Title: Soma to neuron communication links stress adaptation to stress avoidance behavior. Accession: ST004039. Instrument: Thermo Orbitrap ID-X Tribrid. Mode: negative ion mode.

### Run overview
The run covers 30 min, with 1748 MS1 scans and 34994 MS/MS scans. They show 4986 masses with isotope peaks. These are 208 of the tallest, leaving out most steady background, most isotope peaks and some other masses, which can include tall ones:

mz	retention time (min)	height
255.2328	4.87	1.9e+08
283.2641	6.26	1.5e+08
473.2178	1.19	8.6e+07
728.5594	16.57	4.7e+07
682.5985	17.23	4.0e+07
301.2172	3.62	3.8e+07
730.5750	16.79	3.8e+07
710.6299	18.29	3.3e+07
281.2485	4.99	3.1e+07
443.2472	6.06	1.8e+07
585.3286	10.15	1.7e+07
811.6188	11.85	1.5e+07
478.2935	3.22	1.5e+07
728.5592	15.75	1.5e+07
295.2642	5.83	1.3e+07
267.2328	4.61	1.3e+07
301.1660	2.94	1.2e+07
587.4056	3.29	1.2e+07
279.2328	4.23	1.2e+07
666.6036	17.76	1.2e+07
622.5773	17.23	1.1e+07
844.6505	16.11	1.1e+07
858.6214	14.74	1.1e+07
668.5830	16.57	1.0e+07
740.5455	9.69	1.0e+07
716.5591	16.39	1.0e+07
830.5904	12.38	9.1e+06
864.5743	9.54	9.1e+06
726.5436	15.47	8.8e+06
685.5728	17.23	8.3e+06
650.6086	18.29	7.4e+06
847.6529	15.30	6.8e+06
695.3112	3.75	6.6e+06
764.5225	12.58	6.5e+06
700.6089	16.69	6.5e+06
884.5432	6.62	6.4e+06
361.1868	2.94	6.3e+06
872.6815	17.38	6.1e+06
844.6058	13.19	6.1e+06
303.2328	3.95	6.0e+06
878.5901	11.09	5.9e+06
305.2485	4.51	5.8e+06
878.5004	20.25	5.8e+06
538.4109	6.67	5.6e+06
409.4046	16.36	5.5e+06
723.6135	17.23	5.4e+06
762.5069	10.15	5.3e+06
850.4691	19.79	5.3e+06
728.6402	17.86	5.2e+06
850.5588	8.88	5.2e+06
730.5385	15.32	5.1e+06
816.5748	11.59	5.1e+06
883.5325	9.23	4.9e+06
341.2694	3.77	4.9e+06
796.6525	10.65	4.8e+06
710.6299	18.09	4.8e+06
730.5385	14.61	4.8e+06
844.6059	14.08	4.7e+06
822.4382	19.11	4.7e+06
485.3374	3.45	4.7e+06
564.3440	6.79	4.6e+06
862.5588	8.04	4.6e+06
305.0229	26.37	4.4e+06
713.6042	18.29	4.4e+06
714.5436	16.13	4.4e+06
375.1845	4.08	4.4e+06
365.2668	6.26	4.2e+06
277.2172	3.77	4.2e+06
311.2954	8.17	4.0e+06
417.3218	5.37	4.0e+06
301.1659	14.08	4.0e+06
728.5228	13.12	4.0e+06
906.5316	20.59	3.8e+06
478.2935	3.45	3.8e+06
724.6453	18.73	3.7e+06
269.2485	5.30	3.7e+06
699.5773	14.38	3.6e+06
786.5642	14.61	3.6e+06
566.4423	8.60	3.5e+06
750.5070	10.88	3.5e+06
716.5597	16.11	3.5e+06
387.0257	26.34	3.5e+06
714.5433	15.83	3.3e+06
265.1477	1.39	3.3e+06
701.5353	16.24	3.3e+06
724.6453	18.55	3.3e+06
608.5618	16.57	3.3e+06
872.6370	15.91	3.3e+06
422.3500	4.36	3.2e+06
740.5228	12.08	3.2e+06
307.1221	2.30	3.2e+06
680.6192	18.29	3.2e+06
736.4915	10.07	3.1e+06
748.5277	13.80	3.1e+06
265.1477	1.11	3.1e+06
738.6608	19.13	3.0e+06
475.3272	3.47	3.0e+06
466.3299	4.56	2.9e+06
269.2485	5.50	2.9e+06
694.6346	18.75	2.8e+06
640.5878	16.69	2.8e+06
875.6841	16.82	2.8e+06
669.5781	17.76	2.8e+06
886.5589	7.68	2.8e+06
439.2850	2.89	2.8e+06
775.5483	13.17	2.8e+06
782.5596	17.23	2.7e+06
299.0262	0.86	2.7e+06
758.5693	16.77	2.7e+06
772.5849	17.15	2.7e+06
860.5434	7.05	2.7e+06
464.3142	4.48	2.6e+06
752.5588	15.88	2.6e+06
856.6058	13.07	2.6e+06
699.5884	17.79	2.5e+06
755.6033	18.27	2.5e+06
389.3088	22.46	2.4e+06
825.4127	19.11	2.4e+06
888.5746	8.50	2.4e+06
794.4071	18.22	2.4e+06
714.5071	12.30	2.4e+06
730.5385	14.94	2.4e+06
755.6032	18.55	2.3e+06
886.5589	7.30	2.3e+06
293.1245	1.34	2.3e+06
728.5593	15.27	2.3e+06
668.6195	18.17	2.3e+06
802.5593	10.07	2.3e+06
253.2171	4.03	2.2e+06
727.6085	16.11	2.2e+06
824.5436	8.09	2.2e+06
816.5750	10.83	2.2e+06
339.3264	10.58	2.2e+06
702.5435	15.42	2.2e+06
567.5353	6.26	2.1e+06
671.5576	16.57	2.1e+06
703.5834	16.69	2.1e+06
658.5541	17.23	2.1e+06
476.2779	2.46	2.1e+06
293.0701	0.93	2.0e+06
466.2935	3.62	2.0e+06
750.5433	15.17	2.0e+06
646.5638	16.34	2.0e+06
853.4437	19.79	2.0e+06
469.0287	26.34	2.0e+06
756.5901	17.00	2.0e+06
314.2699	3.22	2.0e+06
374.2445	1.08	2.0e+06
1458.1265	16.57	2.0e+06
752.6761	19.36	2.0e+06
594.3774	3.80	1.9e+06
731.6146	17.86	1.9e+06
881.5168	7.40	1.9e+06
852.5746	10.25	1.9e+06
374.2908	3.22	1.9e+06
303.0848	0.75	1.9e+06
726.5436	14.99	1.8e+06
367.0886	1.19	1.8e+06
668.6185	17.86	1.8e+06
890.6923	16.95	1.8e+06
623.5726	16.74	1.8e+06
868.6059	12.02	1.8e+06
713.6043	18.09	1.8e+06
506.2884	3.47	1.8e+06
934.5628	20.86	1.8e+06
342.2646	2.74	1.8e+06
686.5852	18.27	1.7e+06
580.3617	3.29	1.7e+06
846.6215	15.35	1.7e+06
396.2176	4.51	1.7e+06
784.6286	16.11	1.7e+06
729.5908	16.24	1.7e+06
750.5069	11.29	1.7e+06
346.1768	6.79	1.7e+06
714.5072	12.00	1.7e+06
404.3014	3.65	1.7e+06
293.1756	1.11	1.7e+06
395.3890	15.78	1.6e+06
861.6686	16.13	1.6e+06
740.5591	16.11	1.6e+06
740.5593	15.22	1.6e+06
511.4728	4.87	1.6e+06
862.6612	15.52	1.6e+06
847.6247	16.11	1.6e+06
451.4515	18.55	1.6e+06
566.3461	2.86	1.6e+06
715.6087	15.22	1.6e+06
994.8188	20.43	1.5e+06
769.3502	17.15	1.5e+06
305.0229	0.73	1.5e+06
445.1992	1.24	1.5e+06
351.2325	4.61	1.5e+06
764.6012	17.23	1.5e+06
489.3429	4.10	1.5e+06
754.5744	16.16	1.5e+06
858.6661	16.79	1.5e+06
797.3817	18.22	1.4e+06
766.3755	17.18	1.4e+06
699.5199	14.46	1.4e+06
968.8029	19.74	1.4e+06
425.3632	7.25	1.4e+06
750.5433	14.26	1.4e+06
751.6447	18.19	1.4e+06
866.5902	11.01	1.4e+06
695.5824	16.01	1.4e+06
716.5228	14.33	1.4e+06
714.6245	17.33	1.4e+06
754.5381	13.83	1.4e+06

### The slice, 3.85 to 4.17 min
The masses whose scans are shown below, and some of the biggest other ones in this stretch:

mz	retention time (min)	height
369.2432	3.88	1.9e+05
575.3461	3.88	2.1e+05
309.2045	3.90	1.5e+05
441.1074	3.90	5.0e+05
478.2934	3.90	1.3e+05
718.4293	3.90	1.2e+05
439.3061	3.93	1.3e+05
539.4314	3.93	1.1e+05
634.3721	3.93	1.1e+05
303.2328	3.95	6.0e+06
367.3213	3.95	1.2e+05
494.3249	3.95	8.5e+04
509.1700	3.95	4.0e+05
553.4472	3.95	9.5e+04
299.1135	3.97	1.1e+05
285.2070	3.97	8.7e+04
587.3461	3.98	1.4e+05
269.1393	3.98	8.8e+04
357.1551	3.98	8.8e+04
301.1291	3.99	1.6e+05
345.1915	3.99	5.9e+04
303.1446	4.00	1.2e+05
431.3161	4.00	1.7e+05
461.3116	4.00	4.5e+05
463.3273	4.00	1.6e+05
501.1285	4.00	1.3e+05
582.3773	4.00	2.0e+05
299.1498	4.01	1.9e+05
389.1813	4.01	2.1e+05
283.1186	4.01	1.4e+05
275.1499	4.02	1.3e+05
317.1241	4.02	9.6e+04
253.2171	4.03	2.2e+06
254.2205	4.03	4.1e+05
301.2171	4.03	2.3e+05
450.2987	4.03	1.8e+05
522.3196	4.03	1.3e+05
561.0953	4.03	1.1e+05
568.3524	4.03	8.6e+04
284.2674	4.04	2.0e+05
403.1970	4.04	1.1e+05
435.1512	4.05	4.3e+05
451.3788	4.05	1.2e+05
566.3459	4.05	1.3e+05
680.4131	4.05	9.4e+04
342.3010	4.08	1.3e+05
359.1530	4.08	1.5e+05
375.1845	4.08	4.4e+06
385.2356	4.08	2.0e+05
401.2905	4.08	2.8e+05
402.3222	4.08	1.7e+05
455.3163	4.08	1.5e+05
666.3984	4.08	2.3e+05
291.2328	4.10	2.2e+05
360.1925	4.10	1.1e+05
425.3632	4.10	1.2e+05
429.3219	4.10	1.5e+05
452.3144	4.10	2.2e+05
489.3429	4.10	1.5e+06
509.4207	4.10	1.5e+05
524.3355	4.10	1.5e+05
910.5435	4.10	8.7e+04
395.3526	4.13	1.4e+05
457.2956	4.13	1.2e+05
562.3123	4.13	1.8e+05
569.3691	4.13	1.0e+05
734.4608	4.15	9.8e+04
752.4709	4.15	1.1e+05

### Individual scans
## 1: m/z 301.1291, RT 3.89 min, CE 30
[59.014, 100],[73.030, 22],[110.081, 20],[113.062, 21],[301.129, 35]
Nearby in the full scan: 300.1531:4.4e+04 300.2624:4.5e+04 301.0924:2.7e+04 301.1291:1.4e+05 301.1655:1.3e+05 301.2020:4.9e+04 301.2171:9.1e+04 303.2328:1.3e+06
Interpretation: Ion formula probably C14H21O7-. The spectrum may be mixed.
Peaks: m/z 301.129 C14H21O7- (precursor); m/z 113.062 C6H9O2-; m/z 73.030 C3H5O2-; m/z 59.014 C2H3O2-

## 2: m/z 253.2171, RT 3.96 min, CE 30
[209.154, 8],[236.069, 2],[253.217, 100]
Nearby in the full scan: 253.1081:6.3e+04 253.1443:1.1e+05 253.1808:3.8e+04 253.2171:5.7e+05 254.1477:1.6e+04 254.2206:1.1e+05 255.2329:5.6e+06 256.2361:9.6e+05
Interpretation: Ion C16H29O2-, likely [M-H]- of C16H30O2; structure open. This scan alone may not settle the call.
Peaks: m/z 253.217 C16H29O2- (precursor); m/z 209.154 C13H21O2-

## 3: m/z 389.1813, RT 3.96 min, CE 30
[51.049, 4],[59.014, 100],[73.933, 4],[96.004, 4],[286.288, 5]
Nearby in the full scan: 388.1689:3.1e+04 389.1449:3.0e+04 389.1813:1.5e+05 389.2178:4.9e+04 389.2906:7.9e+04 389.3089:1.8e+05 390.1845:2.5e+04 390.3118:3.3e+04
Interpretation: Ion formula probably C18H29O9-. The spectrum may be mixed.
Peaks: m/z 59.014 C2H3O2-

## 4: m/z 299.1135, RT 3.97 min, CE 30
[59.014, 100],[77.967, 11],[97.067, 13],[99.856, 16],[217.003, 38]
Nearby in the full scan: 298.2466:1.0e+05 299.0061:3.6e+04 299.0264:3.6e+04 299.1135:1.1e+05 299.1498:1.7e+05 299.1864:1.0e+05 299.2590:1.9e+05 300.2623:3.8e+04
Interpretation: Ion formula probably C14H19O7-. The spectrum may be mixed.
Peaks: m/z 97.067 C6H9O-; m/z 59.014 C2H3O2-

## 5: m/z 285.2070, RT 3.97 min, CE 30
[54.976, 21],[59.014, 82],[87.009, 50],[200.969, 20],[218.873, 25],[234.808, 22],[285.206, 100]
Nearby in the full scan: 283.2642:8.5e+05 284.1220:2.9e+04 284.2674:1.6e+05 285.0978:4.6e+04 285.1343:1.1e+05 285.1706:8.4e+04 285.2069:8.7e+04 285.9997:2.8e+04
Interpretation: Ion formula probably C16H29O4-. The spectrum may be mixed.
Peaks: m/z 285.206 C16H29O4- (precursor); m/z 87.009 C3H3O3-; m/z 59.014 C2H3O2-

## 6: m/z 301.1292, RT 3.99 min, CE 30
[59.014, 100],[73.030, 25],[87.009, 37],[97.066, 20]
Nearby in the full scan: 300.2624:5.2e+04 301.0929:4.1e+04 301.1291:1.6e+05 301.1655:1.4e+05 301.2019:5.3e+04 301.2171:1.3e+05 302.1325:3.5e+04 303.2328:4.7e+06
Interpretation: Ion formula probably C14H21O7-. The spectrum may be mixed.
Peaks: m/z 97.066 C6H9O-; m/z 87.009 C3H3O3-; m/z 73.030 C3H5O2-; m/z 59.014 C2H3O2-

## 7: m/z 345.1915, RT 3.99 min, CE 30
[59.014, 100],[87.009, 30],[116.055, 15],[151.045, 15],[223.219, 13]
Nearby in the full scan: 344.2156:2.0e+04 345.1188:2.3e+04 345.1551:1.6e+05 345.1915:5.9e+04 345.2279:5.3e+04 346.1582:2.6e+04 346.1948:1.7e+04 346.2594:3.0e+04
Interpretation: Composition C17H29O7-; not identified further. This scan alone may not settle the call. The spectrum may be mixed.
Peaks: m/z 87.009 C3H3O3-; m/z 59.014 C2H3O2-

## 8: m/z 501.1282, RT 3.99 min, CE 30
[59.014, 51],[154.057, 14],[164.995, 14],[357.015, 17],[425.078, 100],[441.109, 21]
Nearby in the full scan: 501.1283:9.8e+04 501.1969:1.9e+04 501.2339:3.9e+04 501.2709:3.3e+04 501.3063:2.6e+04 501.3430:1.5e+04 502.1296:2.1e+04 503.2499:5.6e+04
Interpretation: Not annotated. The spectrum may be mixed.

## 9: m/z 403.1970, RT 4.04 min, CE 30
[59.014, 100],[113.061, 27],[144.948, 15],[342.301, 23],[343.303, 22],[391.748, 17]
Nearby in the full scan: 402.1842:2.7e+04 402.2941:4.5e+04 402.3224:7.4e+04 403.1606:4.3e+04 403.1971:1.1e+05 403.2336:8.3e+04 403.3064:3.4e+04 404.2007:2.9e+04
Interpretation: Composition C19H31O9-; not identified further. This scan alone may not settle the call. The spectrum may be mixed.
Peaks: m/z 113.061 C6H9O2-; m/z 59.014 C2H3O2-

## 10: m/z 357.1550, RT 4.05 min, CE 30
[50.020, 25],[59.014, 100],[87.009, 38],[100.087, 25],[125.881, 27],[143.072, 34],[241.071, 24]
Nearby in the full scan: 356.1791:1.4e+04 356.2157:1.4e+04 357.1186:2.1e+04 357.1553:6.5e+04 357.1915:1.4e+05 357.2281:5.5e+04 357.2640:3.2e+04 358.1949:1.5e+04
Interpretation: Composition C17H25O8-; not identified further. This scan alone may not settle the call. The spectrum may be mixed.
Peaks: m/z 241.071 C11H13O6-; m/z 143.072 C7H11O3-; m/z 87.009 C3H3O3-; m/z 59.014 C2H3O2-

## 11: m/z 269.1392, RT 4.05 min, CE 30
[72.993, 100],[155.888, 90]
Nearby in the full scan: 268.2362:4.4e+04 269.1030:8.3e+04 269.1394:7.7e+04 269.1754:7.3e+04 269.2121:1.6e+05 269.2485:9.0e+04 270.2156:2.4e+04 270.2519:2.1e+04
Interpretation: Ion formula probably C14H21O5-. The spectrum may be mixed.
Peaks: m/z 72.993 C2HO3-

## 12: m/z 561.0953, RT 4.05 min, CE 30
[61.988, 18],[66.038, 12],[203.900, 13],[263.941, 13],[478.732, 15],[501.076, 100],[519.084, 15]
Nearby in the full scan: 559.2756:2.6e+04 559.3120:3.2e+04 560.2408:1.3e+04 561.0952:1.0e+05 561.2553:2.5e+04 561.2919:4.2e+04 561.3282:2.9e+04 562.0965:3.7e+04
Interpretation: Losses from the precursor: C2H2O to 519.084, C2H4O2 to 501.076.

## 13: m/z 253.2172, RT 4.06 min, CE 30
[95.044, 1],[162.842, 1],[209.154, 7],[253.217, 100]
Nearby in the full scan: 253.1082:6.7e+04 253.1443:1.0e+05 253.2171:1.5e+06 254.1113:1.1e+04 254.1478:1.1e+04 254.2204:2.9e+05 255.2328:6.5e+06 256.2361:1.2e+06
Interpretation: Ion C16H29O2-, likely [M-H]- of C16H30O2; structure open.
Peaks: m/z 253.217 C16H29O2- (precursor); m/z 209.154 C13H21O2-

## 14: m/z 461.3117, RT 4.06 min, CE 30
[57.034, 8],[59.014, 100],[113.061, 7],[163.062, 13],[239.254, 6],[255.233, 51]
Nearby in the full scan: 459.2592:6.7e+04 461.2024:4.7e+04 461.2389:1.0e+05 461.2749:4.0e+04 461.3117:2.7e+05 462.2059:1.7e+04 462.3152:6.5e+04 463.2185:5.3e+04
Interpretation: Ion C24H45O8-, likely [M+CH3COO]- of C22H42O6; structure open. Another ion of the same compound would help confirm this.
Peaks: m/z 255.233 C16H31O2-; m/z 163.062 C6H11O5-; m/z 113.061 C6H9O2-; m/z 59.014 C2H3O2-; m/z 57.034 C3H5O-

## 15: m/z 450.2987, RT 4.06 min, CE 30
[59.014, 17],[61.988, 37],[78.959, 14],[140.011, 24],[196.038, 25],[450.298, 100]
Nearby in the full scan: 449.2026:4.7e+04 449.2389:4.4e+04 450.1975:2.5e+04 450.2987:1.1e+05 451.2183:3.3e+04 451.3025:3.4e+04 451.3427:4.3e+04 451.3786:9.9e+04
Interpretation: Composition C22H45NO6P-; not identified further. Likely class: Glycerophospholipids. This scan alone may not settle the call.
Peaks: m/z 450.298 C22H45NO6P- (precursor); m/z 196.038 C5H11NO5P-; m/z 140.011 C2H7NO4P-; m/z 78.959 O3P-; m/z 59.014 C2H3O2-

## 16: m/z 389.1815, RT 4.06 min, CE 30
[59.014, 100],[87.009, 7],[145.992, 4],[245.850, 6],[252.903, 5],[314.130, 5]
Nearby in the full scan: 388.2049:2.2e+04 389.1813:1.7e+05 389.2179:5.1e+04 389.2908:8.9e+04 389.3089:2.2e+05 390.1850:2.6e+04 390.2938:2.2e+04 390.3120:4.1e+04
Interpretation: Ion formula probably C18H29O9-. The spectrum may be mixed.
Peaks: m/z 87.009 C3H3O3-; m/z 59.014 C2H3O2-

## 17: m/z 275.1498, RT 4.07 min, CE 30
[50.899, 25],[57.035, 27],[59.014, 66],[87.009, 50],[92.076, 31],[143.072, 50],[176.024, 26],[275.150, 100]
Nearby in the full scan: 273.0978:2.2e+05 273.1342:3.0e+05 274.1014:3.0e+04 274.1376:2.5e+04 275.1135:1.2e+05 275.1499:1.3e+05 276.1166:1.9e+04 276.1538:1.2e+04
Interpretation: Ion formula probably C13H23O6-.
Peaks: m/z 275.150 C13H23O6- (precursor); m/z 143.072 C7H11O3-; m/z 87.009 C3H3O3-; m/z 59.014 C2H3O2-; m/z 57.035 C3H5O-

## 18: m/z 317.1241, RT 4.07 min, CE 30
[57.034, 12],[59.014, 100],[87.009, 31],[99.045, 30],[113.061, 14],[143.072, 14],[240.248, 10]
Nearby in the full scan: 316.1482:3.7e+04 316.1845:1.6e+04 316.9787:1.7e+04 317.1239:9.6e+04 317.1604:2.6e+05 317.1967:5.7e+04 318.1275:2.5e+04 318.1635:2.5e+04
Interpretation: Composition C14H21O8-; not identified further. This scan alone may not settle the call. The spectrum may be mixed.
Peaks: m/z 143.072 C7H11O3-; m/z 113.061 C6H9O2-; m/z 99.045 C5H7O2-; m/z 87.009 C3H3O3-; m/z 59.014 C2H3O2-; m/z 57.034 C3H5O-

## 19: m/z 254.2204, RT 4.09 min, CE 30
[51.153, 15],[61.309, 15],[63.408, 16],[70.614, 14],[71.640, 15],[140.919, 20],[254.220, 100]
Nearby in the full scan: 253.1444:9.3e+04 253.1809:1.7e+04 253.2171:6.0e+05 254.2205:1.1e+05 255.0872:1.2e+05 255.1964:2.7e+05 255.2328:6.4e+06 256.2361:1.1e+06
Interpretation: Ion formula probably C16H29O2-. The selected precursor is its M+1 isotope peak.

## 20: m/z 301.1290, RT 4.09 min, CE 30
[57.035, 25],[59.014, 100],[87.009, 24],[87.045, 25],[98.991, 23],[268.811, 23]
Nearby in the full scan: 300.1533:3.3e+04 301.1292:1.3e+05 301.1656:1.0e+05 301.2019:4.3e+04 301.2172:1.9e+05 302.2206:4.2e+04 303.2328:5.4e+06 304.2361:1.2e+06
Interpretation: Ion formula probably C14H21O7-. The spectrum may be mixed.
Peaks: m/z 87.045 C4H7O2-; m/z 87.009 C3H3O3-; m/z 59.014 C2H3O2-; m/z 57.035 C3H5O-

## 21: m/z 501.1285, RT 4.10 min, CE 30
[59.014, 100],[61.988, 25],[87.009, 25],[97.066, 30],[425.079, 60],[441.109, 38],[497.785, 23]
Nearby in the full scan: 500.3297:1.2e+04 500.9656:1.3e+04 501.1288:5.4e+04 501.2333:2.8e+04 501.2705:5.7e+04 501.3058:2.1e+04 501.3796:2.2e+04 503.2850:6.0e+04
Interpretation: Losses from the precursor: C2H4O2 to 441.109. Candidate ion formulas, none certain: C19H25N4O10S- 0.16. The spectrum may be mixed.

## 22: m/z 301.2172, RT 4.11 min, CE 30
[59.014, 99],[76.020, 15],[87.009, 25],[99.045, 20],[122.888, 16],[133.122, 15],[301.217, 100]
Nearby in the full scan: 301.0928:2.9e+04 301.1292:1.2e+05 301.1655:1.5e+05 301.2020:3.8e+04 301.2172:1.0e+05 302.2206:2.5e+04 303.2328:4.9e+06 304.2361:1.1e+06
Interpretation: Ion formula probably C20H29O2-. This scan alone may not settle the call. The spectrum may be mixed.
Peaks: m/z 301.217 C20H29O2- (precursor); m/z 99.045 C5H7O2-; m/z 59.014 C2H3O2-

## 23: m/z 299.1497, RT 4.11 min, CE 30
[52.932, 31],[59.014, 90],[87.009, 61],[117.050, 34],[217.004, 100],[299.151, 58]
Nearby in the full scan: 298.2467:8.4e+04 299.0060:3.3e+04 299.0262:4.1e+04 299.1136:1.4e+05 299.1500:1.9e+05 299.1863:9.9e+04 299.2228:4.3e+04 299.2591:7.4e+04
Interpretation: Ion formula probably C15H23O6-. This scan alone may not settle the call. The spectrum may be mixed.

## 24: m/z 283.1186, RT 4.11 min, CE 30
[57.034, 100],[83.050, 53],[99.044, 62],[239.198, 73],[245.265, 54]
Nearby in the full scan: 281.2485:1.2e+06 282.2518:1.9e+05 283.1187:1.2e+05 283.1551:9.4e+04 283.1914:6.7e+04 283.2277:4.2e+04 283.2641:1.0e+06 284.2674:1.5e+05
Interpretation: Composition C14H19O6-; not identified further. This scan alone may not settle the call. The spectrum may be mixed.

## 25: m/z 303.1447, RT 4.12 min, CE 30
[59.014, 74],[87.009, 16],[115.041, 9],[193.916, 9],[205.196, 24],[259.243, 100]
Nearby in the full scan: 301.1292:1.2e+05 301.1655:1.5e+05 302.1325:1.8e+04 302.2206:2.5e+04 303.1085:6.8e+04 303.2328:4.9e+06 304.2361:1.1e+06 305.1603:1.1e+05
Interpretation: Ion formula probably C14H23O7-. This scan alone may not settle the call. The spectrum may be mixed.

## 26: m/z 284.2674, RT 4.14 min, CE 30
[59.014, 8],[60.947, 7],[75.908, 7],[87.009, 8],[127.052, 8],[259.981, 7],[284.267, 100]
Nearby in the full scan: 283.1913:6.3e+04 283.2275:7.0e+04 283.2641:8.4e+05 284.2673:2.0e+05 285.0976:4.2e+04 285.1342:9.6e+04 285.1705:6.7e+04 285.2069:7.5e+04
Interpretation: Composition C18H35O2-; not identified further. The selected precursor is its M+1 isotope peak.

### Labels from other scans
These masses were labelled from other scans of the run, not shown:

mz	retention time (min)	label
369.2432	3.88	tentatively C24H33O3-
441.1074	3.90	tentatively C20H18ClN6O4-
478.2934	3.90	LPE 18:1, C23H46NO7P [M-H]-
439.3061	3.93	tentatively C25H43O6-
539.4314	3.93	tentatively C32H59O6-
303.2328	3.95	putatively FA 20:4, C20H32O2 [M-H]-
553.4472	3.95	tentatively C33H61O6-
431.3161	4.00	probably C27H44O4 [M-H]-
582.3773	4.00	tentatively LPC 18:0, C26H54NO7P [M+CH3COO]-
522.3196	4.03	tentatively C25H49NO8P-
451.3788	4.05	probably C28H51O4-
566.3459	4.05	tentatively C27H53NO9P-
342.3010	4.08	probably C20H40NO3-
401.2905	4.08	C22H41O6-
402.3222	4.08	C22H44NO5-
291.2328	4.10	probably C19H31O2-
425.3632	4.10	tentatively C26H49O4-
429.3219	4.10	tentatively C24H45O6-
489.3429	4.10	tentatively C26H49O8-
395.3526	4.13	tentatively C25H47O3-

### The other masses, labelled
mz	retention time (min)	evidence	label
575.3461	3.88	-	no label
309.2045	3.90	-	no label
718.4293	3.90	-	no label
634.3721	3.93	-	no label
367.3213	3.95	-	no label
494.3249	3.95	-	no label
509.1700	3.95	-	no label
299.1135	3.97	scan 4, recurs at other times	tentatively C14H19O7- (the spectrum may be mixed) (perhaps background, or a peak's tail)
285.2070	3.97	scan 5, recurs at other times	tentatively C16H29O4- (the spectrum may be mixed) (perhaps background, or a peak's tail)
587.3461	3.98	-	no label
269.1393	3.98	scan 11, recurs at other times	tentatively C14H21O5- (the spectrum may be mixed) (perhaps background, or a peak's tail)
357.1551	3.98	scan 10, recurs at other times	probably C17H25O8- (the spectrum may be mixed) (perhaps background, or a peak's tail)
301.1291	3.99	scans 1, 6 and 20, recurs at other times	tentatively C14H21O7- (the spectrum may be mixed) (perhaps background, or a peak's tail)
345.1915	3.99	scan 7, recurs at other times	probably C17H29O7- (the spectrum may be mixed) (perhaps background, or a peak's tail)
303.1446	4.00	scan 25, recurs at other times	tentatively C14H23O7- (the spectrum may be mixed) (perhaps background, or a peak's tail)
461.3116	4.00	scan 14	probably C22H42O6 [M+CH3COO]-
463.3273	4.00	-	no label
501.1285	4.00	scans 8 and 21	no label
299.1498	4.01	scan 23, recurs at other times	tentatively C15H23O6- (the spectrum may be mixed) (perhaps background, or a peak's tail)
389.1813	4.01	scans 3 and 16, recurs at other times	tentatively C18H29O9- (the spectrum may be mixed) (perhaps background, or a peak's tail)
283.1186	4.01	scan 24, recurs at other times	probably C14H19O6- (the spectrum may be mixed) (perhaps background, or a peak's tail)
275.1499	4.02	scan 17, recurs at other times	tentatively C13H23O6- (perhaps background, or a peak's tail)
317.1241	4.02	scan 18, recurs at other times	probably C14H21O8- (the spectrum may be mixed) (perhaps background, or a peak's tail)
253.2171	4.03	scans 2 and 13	probably C16H30O2 [M-H]-
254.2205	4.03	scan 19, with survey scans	probably an isotope peak of 253.2171
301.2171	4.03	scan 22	tentatively C20H29O2- (the spectrum may be mixed)
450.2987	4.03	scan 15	probably C22H45NO6P-
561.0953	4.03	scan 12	no label
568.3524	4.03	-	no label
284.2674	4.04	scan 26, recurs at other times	perhaps an isotope peak of C18H35O2- (perhaps background, or a peak's tail)
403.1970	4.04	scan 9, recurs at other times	probably C19H31O9- (the spectrum may be mixed) (perhaps background, or a peak's tail)
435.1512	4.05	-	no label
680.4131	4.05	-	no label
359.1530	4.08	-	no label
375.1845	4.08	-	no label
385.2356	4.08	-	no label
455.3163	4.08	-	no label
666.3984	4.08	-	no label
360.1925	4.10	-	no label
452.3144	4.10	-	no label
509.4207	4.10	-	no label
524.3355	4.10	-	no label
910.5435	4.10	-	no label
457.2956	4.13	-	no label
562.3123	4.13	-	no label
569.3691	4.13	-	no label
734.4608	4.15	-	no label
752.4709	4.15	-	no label